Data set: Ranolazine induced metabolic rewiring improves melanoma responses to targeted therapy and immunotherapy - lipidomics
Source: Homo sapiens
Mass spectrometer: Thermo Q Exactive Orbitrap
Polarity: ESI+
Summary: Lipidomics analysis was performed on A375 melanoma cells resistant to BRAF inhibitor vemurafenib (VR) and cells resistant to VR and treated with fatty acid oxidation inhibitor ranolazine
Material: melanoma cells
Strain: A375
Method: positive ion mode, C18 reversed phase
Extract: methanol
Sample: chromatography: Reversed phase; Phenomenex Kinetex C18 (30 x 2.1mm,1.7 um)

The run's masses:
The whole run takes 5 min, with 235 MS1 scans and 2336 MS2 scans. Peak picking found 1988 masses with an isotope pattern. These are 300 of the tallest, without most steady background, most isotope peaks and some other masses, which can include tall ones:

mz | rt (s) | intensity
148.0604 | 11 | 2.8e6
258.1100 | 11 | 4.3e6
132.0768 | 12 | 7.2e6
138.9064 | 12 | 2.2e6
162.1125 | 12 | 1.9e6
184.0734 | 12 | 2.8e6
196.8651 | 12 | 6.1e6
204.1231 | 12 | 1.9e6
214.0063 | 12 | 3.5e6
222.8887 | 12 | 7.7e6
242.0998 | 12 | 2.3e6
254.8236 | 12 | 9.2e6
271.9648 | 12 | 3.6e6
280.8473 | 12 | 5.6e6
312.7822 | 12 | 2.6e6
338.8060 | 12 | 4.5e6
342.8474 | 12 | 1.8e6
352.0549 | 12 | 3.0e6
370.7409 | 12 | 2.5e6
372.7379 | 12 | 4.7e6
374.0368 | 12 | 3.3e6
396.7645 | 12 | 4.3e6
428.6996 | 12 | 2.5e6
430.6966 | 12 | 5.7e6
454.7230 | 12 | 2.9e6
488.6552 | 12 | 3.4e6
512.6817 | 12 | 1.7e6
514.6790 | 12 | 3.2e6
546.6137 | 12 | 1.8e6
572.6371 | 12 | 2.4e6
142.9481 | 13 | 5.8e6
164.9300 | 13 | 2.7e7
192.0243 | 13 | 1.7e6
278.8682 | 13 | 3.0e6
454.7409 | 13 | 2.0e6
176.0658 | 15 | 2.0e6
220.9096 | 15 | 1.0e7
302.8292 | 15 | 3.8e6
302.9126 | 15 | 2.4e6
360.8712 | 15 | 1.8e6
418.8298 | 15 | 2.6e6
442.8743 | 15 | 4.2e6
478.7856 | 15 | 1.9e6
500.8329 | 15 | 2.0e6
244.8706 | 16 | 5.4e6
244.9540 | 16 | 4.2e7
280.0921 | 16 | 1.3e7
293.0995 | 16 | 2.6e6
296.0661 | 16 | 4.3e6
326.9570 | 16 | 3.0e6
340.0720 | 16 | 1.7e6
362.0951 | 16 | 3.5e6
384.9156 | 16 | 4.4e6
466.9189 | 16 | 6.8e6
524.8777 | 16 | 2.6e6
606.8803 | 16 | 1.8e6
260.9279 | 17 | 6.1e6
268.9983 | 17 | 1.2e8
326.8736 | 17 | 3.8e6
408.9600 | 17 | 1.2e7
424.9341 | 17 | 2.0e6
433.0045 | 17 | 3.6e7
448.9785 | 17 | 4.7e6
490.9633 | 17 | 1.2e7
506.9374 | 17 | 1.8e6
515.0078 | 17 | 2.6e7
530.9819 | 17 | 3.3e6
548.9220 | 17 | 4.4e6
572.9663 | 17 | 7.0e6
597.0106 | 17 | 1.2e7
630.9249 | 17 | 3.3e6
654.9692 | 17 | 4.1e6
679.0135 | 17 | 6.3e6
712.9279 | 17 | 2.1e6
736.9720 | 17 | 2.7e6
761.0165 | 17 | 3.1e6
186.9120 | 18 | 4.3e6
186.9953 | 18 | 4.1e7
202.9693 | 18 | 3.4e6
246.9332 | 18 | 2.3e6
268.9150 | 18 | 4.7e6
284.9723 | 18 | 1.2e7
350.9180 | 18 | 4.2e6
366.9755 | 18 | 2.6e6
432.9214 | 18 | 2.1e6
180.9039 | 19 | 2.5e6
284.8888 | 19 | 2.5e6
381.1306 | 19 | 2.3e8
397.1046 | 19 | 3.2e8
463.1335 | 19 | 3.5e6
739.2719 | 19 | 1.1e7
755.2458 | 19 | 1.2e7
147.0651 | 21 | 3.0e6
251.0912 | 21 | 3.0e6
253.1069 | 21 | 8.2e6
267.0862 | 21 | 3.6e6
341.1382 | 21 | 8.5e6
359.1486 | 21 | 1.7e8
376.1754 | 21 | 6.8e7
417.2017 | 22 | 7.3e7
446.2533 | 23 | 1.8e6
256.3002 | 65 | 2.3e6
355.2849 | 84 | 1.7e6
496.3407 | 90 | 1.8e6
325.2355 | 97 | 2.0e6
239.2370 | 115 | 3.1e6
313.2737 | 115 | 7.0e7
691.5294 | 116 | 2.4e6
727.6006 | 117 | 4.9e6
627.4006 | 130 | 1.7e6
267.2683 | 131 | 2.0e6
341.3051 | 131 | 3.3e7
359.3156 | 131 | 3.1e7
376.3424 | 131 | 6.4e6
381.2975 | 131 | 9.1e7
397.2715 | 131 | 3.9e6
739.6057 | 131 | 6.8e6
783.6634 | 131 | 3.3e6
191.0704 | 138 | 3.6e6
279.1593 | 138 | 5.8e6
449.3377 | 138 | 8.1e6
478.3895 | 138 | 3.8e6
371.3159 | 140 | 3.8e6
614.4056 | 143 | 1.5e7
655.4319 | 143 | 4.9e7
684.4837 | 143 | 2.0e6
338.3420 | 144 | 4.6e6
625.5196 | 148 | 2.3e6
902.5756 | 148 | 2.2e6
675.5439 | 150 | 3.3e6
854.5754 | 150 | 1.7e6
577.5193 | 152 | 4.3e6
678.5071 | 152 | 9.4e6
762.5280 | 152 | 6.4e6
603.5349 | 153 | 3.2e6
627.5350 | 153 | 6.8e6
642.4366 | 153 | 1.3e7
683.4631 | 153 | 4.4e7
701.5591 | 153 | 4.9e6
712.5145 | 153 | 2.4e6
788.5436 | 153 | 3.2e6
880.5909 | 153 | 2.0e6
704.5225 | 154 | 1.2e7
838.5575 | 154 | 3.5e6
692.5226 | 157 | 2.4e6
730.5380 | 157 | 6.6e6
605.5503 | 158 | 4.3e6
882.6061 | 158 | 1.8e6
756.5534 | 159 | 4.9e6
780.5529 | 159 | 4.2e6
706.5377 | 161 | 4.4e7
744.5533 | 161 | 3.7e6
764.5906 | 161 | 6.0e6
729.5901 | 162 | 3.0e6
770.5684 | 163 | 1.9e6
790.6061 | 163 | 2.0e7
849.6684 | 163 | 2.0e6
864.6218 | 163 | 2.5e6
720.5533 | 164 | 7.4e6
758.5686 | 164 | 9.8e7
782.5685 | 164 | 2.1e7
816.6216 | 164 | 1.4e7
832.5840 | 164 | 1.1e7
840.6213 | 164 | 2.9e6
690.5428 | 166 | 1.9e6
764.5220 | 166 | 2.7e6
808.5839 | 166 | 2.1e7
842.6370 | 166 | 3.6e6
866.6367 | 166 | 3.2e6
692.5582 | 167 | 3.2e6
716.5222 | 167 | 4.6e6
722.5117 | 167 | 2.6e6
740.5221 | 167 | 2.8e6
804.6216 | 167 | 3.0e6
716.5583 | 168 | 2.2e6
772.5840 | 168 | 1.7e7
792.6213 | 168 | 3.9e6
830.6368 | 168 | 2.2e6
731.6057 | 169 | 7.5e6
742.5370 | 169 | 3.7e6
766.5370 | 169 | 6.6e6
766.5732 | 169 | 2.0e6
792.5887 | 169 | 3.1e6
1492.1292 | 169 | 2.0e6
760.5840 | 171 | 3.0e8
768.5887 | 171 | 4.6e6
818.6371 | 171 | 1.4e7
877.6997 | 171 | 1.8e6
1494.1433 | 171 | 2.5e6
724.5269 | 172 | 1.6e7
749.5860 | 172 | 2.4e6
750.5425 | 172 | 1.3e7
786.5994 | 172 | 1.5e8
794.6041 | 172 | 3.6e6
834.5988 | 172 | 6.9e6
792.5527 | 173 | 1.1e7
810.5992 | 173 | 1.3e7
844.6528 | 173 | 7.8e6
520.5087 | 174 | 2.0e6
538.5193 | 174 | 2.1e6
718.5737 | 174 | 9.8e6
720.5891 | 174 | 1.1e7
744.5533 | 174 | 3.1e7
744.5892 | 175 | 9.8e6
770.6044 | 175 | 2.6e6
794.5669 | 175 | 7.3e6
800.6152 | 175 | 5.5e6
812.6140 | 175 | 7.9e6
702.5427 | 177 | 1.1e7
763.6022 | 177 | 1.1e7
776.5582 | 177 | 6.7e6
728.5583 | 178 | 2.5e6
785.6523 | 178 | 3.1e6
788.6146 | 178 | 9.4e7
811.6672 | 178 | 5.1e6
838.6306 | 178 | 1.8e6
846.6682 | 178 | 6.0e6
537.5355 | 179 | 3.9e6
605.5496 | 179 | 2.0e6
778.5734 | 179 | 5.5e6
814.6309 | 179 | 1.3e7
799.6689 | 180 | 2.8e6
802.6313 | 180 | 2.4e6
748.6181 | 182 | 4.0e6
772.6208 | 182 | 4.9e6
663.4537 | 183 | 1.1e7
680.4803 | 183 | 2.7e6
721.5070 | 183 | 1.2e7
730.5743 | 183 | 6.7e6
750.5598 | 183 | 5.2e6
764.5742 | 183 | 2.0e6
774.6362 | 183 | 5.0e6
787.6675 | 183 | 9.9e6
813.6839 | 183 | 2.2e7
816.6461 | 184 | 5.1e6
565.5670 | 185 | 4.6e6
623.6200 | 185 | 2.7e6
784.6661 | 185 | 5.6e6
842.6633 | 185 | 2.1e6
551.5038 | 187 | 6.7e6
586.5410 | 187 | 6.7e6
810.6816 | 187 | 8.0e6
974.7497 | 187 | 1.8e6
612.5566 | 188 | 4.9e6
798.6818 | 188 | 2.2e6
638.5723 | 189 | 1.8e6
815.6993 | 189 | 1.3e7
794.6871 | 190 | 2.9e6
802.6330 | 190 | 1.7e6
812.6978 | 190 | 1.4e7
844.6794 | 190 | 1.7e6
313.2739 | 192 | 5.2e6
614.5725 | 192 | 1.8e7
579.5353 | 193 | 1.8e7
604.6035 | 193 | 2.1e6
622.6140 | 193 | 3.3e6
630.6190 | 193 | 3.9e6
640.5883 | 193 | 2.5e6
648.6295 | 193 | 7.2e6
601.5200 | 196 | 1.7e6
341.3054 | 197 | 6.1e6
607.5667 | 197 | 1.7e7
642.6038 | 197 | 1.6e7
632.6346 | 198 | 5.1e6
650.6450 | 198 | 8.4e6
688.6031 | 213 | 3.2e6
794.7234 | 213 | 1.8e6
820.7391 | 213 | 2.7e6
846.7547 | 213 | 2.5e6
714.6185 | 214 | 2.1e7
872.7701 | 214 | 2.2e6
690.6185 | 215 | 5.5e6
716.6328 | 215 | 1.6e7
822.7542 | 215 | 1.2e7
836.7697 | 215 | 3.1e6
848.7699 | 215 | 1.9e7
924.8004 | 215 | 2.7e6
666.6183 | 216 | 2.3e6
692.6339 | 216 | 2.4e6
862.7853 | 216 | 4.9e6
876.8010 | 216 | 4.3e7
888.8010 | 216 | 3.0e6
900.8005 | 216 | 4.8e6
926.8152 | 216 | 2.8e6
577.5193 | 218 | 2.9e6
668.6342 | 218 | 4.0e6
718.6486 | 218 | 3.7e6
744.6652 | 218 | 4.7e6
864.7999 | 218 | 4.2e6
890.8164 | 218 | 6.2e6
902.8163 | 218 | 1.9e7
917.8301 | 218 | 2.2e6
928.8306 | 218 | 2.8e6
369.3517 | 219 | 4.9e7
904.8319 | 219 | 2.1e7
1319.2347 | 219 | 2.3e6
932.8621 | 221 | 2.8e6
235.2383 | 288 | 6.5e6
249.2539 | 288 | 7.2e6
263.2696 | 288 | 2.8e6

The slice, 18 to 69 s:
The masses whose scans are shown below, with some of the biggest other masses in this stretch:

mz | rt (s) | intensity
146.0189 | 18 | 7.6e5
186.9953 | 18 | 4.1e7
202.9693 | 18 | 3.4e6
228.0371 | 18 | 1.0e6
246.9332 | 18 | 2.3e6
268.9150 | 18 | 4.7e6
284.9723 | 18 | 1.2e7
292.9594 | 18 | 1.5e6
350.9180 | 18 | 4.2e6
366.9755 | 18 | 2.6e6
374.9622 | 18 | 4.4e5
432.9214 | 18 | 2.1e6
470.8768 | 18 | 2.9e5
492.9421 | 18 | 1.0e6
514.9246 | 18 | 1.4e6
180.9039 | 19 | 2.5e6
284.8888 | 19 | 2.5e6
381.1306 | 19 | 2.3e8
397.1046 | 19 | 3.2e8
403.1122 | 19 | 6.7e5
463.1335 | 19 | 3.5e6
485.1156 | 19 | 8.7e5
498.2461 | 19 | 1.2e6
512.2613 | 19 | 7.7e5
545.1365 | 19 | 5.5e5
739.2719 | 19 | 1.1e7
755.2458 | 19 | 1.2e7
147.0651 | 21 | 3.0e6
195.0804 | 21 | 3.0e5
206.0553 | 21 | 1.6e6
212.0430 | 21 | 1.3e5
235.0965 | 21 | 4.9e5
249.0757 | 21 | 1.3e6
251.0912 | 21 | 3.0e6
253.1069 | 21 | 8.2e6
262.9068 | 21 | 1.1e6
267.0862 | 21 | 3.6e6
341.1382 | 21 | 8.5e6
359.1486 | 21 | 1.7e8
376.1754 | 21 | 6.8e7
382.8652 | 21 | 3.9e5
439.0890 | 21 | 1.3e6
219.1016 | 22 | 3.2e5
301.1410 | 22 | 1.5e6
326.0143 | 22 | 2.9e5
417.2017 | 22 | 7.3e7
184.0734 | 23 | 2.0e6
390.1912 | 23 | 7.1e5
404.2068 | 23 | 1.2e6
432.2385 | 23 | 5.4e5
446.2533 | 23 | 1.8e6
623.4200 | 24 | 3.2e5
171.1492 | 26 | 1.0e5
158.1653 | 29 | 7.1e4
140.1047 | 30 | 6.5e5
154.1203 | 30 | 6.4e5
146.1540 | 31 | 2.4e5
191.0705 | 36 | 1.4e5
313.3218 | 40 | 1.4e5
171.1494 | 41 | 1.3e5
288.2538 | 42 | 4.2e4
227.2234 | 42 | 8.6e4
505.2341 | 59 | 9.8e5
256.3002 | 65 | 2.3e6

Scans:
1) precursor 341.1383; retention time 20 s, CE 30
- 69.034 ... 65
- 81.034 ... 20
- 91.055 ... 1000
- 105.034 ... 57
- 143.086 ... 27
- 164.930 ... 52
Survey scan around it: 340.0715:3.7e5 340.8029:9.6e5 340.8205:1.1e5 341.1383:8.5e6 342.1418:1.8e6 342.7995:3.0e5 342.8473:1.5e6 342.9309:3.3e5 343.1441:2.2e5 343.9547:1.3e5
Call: Peaks explained: 91.055 C7H7+, 69.034 C4H5O+. Ion formula C20H21O5+; adduct and structure open.
Ranked candidates: c1ccc(C2OCC3OCC4OC(c5ccccc5)OC4C3O2)cc1 as [M+H]+: 0.13; c1ccc(C2OCC3OC4COC(c5ccccc5)OC4C3O2)cc1 as [M+H]+: 0.11; OCC1OC(c2ccccc2)OC2C(CO)OC(c3ccccc3)OC12 as [M+H-H2O]+: 0.07; c1ccc(C2OC3COC(c4ccccc4)OC3C(C3CO3)O2)cc1 as [M+H]+: 0.06; O=C(OC1COC2C(OCc3ccccc3)COC12)c1ccccc1 as [M+H]+: 0.05; none of these: 0.58

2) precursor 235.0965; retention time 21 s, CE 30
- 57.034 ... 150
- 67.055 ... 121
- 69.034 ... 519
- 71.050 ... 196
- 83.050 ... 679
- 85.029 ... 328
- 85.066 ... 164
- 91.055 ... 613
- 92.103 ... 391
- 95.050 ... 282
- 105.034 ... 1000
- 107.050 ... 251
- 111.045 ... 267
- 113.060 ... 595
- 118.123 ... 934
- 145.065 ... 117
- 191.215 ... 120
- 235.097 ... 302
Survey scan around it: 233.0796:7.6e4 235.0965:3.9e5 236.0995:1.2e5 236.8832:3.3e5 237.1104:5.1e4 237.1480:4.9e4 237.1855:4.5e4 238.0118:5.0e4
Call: Fragment formulas: 105.034 C7H5O+, 83.050 C5H7O+. Ion formula C13H15O4+; adduct and structure open.
Ranked candidates: 10-phenyl-3,6,9,11-tetraoxatricyclo[5.4.0.02,4]undecane, c1ccc(C2OCC3OCC4OC4C3O2)cc1 as [M+H]+: 0.12; 2-phenyl-4,4a,8,8a-tetrahydropyrano[3,2-d][1,3]dioxin-8-ol, OC1C=COC2COC(c3ccccc3)OC12 as [M+H]+: 0.07; OC1COC=CC2OC(c3ccccc3)OC12 as [M+H]+: 0.06; 2-phenyl-4,4a,8,8a-tetrahydropyrano[3,2-d][1,3]dioxin-7-one, O=C1COC2COC(c3ccccc3)OC2C1 as [M+H]+: 0.04; OC1CC(O)C2OC(c3ccccc3)OCC2O1 as [M+H-H2O]+ (in silico): 0.04; none of these: 0.67

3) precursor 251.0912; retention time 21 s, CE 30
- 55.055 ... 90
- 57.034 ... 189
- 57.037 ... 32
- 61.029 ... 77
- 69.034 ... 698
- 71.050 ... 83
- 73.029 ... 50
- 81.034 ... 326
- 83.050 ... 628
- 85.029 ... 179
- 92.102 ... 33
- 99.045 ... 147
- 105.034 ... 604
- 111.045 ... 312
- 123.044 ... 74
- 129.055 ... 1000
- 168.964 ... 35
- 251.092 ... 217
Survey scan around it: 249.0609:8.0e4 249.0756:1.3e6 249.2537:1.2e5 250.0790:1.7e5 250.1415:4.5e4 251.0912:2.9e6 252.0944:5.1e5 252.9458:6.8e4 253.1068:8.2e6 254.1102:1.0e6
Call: Ion formula C13H15O5+; adduct and structure open.

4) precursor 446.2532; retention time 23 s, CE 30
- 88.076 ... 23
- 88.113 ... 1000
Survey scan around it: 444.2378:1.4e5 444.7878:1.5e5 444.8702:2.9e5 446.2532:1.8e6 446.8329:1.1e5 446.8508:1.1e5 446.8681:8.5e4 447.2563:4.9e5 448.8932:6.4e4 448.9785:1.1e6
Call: Small ions: 88.113 C5H14N+. Candidate ion formulas, none certain: C25H36NO6+ 0.44.

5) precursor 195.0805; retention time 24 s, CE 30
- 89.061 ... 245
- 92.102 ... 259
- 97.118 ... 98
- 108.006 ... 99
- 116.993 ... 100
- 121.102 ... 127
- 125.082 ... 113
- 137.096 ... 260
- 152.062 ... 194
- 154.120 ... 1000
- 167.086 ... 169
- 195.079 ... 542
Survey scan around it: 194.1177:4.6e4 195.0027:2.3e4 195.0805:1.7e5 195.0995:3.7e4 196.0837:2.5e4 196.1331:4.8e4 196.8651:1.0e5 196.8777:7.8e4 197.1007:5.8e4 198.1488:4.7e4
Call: Precursor loses CO to 167.086. Small ions: 121.102 C9H13+, 89.061 C4H9O2+. Often a marker: 89.061 (polyethylene glycol unit); isomers are possible.

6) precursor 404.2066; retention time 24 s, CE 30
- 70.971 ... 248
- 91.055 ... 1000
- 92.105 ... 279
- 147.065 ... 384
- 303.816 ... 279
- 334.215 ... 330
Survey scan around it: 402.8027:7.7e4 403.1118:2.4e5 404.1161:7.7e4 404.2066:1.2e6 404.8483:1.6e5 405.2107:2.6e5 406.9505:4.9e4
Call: Best ion formula, uncertain: C22H30NO6+. A better scan would help confirm this.

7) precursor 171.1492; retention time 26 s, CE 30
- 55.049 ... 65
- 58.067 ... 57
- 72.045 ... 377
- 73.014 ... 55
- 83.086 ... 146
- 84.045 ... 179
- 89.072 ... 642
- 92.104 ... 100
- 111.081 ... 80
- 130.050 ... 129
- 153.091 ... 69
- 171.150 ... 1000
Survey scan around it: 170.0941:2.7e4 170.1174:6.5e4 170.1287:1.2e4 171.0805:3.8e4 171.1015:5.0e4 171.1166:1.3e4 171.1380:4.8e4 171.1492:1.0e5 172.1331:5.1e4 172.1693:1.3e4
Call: [M+H]+ of C9H18N2O; best candidate, uncertain: 3-Cyclohexyl-1,1-dimethylurea, CN(C)C(=O)NC1CCCCC1. The spectrum may be mixed.
Ranked candidates for C9H18N2O [M+H]+: 3-Cyclohexyl-1,1-dimethylurea, CN(C)C(=O)NC1CCCCC1: 0.63; none of these: 0.37

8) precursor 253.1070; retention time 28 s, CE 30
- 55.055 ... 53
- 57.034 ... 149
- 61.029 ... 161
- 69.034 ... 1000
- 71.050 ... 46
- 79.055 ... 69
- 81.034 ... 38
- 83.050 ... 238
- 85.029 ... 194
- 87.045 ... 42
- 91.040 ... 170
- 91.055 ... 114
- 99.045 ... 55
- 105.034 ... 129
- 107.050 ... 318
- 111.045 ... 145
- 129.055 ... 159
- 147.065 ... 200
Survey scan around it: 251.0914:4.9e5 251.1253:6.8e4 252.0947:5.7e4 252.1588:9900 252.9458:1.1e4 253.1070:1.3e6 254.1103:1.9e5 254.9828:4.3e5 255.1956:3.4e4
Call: Peaks explained: 107.050 C7H7O+, 85.029 C4H5O2+, 83.050 C5H7O+, 69.034 C4H5O+. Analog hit: 4,6-O-Benzylidene-D-glucopyranose | OC1OC2COC(c3ccccc3)OC2C(O)C1O | [M+H-H2O]+ | delta +2.0157 | +H2. That gives C13H17O5+. The scaffold is a hypothesis.

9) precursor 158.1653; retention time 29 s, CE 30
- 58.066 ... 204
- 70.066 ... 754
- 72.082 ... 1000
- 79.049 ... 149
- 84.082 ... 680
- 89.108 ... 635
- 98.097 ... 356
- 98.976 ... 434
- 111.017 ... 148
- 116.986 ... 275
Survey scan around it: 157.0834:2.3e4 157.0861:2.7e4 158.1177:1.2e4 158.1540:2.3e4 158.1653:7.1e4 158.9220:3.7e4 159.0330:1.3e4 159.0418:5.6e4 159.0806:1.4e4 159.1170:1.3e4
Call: Ion C8H20N3+, likely [M+H]+ of C8H19N3; structure open. Class: Organonitrogen compounds.
Ranked candidates for C8H19N3 [M+H]+: NCC=CCNCCCCN (in silico): 0.15; CNCCCNCC=CCN (in silico): 0.03; none of these: 0.82

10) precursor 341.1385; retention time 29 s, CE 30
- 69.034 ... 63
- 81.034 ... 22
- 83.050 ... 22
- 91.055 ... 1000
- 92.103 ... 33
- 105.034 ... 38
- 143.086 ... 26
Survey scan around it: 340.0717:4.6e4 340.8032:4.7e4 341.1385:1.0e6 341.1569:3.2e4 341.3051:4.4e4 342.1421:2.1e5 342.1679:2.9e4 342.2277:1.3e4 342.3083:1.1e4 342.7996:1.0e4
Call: Ion formula C20H21O5+; adduct and structure open.

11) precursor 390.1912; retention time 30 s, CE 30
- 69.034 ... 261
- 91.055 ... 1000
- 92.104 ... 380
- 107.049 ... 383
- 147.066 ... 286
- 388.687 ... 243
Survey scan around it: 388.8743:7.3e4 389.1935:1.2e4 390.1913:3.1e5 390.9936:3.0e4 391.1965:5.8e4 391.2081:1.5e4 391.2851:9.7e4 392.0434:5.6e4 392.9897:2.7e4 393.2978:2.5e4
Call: Fragments: 107.049 C7H7O+, 91.055 C7H7+. Ion C21H28NO6+, likely [M+NH4]+ of C21H24O6; structure open.
Ranked candidates for C21H24O6 [M+NH4]+: COC1OC2COC(c3ccccc3)OC2C(OCc2ccccc2)C1O: 0.19; COC1OC2COC(c3ccccc3)OC2C(O)C1OCc1ccccc1: 0.06; COC1C(OCc2ccccc2)OC2COC(c3ccccc3)OC2C1O: 0.04; none of these: 0.71

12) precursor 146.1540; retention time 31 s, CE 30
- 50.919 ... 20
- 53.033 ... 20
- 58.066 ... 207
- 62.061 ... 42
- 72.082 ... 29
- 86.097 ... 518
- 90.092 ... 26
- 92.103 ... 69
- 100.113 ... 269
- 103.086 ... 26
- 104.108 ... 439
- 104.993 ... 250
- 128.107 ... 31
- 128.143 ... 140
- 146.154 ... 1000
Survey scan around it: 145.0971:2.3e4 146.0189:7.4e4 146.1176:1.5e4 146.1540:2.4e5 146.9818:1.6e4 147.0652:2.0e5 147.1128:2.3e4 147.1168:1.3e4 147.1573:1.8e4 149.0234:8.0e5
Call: Fragments: 104.108 C5H14NO+, 86.097 C5H12N+. Ion C8H20NO+, likely [M+H]+ of C8H19NO; structure open. Class: Organonitrogen compounds.
Ranked candidates for C8H19NO [M+H]+: N-ethyl-N-propylpropan-1-amine oxide, CCC[N+]([O-])(CC)CCC: 0.31; CCCC[N+](C)([O-])CCC (in silico): 0.06; none of these: 0.63

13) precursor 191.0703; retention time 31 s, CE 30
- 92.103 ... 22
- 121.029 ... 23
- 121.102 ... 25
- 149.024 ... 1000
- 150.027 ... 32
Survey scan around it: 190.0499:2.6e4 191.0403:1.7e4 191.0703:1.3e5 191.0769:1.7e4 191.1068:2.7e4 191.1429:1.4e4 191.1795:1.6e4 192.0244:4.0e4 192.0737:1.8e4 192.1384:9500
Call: Ion formula C11H11O3+; adduct and structure open.

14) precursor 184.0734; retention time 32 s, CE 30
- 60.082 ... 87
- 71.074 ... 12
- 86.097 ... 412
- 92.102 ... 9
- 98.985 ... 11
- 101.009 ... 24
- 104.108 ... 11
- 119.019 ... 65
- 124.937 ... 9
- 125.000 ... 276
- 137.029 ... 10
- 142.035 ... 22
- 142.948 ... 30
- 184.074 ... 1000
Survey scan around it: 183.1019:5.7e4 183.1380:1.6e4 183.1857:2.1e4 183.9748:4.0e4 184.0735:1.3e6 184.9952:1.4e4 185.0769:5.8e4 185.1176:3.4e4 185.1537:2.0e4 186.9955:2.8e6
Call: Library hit: Phosphocholine; C5H15NO4P; [M]+; C[N+](C)(C)CCOP(=O)(O)O. Class: Organic nitrogen compounds > Organonitrogen compounds.

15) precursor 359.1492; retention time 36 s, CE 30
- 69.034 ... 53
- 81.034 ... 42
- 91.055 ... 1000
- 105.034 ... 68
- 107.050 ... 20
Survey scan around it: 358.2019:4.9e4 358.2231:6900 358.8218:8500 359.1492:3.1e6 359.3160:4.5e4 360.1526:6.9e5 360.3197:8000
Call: Peaks explained: 105.034 C7H5O+, 91.055 C7H7+, 81.034 C5H5O+, 69.034 C4H5O+. Ion C20H23O6+, likely [M+H]+ of C20H22O6; structure open.

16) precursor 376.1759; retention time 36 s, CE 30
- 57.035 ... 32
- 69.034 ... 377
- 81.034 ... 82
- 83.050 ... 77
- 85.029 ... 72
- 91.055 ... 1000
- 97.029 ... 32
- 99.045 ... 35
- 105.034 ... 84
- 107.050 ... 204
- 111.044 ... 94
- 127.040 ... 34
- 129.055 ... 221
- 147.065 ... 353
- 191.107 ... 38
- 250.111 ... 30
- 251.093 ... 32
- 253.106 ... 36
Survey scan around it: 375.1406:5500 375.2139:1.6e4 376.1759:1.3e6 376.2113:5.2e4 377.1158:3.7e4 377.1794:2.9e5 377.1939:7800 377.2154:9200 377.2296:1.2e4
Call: Appears at about the same time as scan 15, and the two masses fit one molecule, C20H22O6, as [M+H]+ there and [M+NH4]+ here. So this ion is probably C20H26NO6+.
Ranked candidates for C20H22O6 [M+NH4]+: OCC(O)C1OC(c2ccccc2)OC2COC(c3ccccc3)OC21: 0.15; OCC1OC(c2ccccc2)OC2C(CO)OC(c3ccccc3)OC12: 0.09; OCC1OC(c2ccccc2)OCC(O)C2OC(c3ccccc3)OC12: 0.06; OC1COC(c2ccccc2)OCC2OC(c3ccccc3)OC2C1O: 0.05; OC1COC(c2ccccc2)OC(C2COC(c3ccccc3)O2)C1O: 0.05; none of these: 0.60

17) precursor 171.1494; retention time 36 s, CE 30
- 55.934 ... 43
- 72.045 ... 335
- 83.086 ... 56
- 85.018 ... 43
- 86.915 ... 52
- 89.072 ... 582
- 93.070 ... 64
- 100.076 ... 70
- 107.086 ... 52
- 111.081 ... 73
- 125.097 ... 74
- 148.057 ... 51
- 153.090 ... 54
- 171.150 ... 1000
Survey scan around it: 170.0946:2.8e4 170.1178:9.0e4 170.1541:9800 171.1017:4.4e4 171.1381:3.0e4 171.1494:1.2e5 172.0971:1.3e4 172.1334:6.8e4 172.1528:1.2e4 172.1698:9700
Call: Ion formula C9H19N2O+; adduct and structure open.

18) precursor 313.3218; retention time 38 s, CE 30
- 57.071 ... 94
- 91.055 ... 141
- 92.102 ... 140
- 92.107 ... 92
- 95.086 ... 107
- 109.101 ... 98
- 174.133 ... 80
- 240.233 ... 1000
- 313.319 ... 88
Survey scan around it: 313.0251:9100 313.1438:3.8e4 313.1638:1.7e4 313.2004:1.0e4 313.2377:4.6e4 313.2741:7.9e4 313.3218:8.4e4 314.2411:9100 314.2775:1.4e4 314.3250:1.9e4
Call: Best ion formula, uncertain: C19H41N2O+. The spectrum may be mixed.
Ranked candidates for C19H41N2O [M]+: 3-(dodecanoylamino)propyl-ethyl-dimethylazanium, CCCCCCCCCCCC(=O)NCCC[N+](C)(C)CC: 0.27; none of these: 0.73

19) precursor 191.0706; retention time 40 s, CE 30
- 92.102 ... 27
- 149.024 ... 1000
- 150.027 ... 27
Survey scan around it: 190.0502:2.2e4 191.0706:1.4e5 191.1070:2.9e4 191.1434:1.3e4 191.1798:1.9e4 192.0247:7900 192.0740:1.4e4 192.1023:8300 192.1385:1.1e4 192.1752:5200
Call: Ion formula C11H11O3+; adduct and structure open.
Ranked candidates for C11H12O4 [M+H-H2O]+: 2-propoxycarbonylbenzoic acid, CCCOC(=O)c1ccccc1C(=O)O: 0.19; none of these: 0.81

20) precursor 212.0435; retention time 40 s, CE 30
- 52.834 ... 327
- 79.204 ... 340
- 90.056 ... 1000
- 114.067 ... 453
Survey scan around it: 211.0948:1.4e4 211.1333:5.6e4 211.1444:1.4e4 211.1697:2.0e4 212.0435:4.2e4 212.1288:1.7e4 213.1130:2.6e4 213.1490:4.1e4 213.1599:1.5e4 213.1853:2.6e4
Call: Precursor loses H3PO4 to 114.067. Best structure, with high confidence: Phosphocreatine, CN(CC(=O)O)C(=N)NP(=O)(O)O (C4H10N3O5P, [M+H]+). Class: Carboxylic acids and derivatives. The spectrum may be mixed.
Ranked candidates for C4H10N3O5P [M+H]+: Phosphocreatine, CN(CC(=O)O)C(=N)NP(=O)(O)O: 0.92; none of these: 0.08

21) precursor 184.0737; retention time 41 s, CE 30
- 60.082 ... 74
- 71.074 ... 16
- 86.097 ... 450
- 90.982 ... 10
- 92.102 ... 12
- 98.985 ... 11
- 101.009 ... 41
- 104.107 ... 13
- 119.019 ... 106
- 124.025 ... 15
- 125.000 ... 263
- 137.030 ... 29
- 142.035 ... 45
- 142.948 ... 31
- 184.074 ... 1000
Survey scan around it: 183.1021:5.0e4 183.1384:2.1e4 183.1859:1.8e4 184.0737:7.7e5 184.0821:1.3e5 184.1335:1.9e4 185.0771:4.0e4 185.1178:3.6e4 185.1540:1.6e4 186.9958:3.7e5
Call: C5H15NO4P, seen as [M]+. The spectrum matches Phosphocholine, C[N+](C)(C)CCOP(=O)(O)O (MSI level 2). Compound class: Organic nitrogen compounds > Organonitrogen compounds.

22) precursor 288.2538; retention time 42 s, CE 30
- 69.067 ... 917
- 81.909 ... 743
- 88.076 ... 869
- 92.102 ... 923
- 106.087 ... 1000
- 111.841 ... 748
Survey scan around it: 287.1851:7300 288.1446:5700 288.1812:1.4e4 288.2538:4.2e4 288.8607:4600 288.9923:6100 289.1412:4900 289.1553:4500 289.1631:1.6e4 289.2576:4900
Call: Peaks explained: 106.087 C4H12NO2+, 88.076 C4H10NO+. [M+H]+ of C16H33NO3; a weak lead is Lauryl diethanolamide, CCCCCCCCCCCC(=O)N(CCO)CCO or something close to it. Some main peaks are unassigned, so the spectrum may be mixed.

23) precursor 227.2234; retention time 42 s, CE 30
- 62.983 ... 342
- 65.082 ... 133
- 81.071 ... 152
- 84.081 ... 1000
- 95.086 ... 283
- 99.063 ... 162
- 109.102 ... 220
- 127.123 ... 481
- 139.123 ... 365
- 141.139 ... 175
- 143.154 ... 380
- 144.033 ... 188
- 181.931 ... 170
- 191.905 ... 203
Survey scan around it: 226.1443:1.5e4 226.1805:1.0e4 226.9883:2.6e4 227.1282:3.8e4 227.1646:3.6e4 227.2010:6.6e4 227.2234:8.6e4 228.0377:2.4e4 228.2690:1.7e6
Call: Best ion formula, uncertain: C12H27N4+. The spectrum may be mixed.
Ranked candidates for C12H26N4 [M+H]+: 1,4,8,11-tetrazabicyclo[6.6.2]hexadecane, C1CNCCN2CCCNCCN(C1)CC2: 0.06; 1,5,9,13-tetrazacyclohexadec-13-ene, C1=NCCCNCCCNCCCNCC1: 0.05; 1,5,8,12-tetrazabicyclo[10.2.2]hexadecane, C1CNCCNCCCN2CCN(C1)CC2: 0.04; CC1=NCCNCCCNCCNC(C)C1 (in silico): 0.03; none of these: 0.82

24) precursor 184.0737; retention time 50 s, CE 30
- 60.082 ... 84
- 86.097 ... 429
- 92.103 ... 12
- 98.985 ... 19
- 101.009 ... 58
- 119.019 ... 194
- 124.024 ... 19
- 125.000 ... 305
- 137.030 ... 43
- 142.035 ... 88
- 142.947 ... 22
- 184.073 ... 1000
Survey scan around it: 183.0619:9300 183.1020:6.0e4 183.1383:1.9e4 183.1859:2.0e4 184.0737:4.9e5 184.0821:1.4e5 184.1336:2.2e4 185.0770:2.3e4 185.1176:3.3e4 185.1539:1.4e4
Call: Assigned product ions: 125.000 C2H6O4P+, 86.097 C5H12N+. Ion formula C5H15NO4P+; adduct and structure open.

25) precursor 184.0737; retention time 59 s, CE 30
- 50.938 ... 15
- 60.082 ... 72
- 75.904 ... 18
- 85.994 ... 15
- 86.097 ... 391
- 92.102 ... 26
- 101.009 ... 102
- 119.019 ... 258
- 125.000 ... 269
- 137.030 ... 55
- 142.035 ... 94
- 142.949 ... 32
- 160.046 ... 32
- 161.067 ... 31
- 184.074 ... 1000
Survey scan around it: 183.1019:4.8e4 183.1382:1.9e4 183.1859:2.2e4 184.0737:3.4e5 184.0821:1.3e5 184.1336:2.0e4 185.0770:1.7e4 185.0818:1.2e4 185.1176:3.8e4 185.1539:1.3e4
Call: Ion formula C5H15NO4P+; adduct and structure open.

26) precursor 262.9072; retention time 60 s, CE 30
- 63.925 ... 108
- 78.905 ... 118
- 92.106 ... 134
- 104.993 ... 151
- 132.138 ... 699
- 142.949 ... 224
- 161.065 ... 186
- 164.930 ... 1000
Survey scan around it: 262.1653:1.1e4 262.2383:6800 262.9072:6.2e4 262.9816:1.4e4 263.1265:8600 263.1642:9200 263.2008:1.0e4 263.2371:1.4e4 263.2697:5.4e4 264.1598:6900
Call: Likely inorganic or metal-containing ion. The spectrum may be mixed.

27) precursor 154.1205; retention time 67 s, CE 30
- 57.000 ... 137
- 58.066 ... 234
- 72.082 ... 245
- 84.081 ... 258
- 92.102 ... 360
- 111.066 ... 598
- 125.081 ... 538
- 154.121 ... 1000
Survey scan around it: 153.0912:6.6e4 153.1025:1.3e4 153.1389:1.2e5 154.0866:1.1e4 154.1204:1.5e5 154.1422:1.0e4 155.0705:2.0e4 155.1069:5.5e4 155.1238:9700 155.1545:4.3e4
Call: Best ion formula, uncertain: C7H17NNaO+. A better scan would help confirm this.
Ranked candidates for C7H17NO [M+Na]+: N,N-diethylpropan-2-amine oxide, CC[N+]([O-])(CC)C(C)C: 0.18; N,N-diethylpropan-1-amine oxide, CCC[N+]([O-])(CC)CC (in silico): 0.05; none of these: 0.77

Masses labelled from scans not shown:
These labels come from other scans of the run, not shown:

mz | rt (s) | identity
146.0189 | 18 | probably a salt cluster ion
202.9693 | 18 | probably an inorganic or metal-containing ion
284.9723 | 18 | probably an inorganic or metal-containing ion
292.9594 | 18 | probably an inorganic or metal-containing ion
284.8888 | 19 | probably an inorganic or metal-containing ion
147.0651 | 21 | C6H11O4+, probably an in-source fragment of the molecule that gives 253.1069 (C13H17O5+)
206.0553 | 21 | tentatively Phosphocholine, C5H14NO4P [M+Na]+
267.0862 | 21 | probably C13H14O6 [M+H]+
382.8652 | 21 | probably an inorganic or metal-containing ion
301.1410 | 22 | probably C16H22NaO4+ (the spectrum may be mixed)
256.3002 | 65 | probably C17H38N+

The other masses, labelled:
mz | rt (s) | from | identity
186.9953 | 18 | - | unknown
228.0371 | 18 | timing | probably [M+2Na-H]+ of the molecule that gives 206.0553 (tentatively Phosphocholine)
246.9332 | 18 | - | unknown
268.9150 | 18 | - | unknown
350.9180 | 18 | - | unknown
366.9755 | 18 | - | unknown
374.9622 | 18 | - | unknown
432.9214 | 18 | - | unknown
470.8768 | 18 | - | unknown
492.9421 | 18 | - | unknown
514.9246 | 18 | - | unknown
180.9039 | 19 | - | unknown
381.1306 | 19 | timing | probably [M+Na]+ of the molecule that gives 359.1486 (C20H22O6)
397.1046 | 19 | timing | probably [M+K]+ of the molecule that gives 359.1486 (C20H22O6)
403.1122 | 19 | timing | probably [M+2Na-H]+ of the molecule that gives 359.1486 (C20H22O6)
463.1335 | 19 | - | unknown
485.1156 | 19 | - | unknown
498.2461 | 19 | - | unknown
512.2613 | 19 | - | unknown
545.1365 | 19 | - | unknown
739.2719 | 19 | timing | probably [2M+Na]+ of the molecule that gives 359.1486 (C20H22O6)
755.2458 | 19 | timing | probably [2M+K]+ of the molecule that gives 359.1486 (C20H22O6)
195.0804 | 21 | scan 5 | unknown
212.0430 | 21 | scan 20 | Phosphocreatine, C4H10N3O5P [M+H]+ (the spectrum may be mixed)
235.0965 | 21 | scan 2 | C13H15O4+
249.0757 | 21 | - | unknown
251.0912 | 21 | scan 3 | C13H15O5+
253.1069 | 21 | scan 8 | C13H17O5+
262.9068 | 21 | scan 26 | probably an inorganic or metal-containing ion
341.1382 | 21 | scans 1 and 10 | C20H21O5+
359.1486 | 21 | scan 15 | probably C20H22O6 [M+H]+
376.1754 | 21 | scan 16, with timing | probably [M+NH4]+ of the molecule that gives 359.1486 (C20H22O6)
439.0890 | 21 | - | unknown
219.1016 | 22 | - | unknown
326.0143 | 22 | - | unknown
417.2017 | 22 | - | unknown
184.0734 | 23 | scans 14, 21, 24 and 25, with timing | putatively Phosphocholine, C5H15NO4P [M]+, though it may just be [M+H]+ of the molecule that gives 206.0553 (tentatively Phosphocholine)
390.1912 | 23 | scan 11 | probably C21H24O6 [M+NH4]+
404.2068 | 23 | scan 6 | tentatively C22H30NO6+
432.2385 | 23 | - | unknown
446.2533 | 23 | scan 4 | unknown
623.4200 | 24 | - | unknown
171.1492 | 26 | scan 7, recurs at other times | tentatively 3-Cyclohexyl-1,1-dimethylurea, C9H18N2O [M+H]+ (the spectrum may be mixed) (perhaps background, or a peak's tail)
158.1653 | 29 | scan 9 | probably C8H19N3 [M+H]+
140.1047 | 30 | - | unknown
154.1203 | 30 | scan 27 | tentatively C7H17NNaO+
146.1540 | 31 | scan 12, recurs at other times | probably C8H19NO [M+H]+ (perhaps background, or a peak's tail)
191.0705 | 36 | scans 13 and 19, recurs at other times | C11H11O3+ (perhaps background, or a peak's tail)
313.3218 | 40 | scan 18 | tentatively C19H41N2O+ (the spectrum may be mixed)
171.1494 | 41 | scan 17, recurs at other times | C9H19N2O+ (perhaps background, or a peak's tail)
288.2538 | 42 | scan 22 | tentatively Lauryl diethanolamide or an isomer, C16H33NO3 [M+H]+ (the spectrum may be mixed), usually a lab contaminant
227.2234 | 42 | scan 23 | tentatively C12H27N4+ (the spectrum may be mixed)
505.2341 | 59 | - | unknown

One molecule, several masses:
- At 21 s, 2 masses probably come from one molecule, tentatively Phosphocholine (C5H14NO4P): 206.0553 [M+Na]+ and 228.0371 [M+2Na-H]+.
- At 21 s, 7 masses probably come from one molecule, C20H22O6: 359.1486 [M+H]+, 381.1306 [M+Na]+, 376.1754 [M+NH4]+, 397.1046 [M+K]+, 403.1122 [M+2Na-H]+, 739.2719 [2M+Na]+ and 755.2458 [2M+K]+.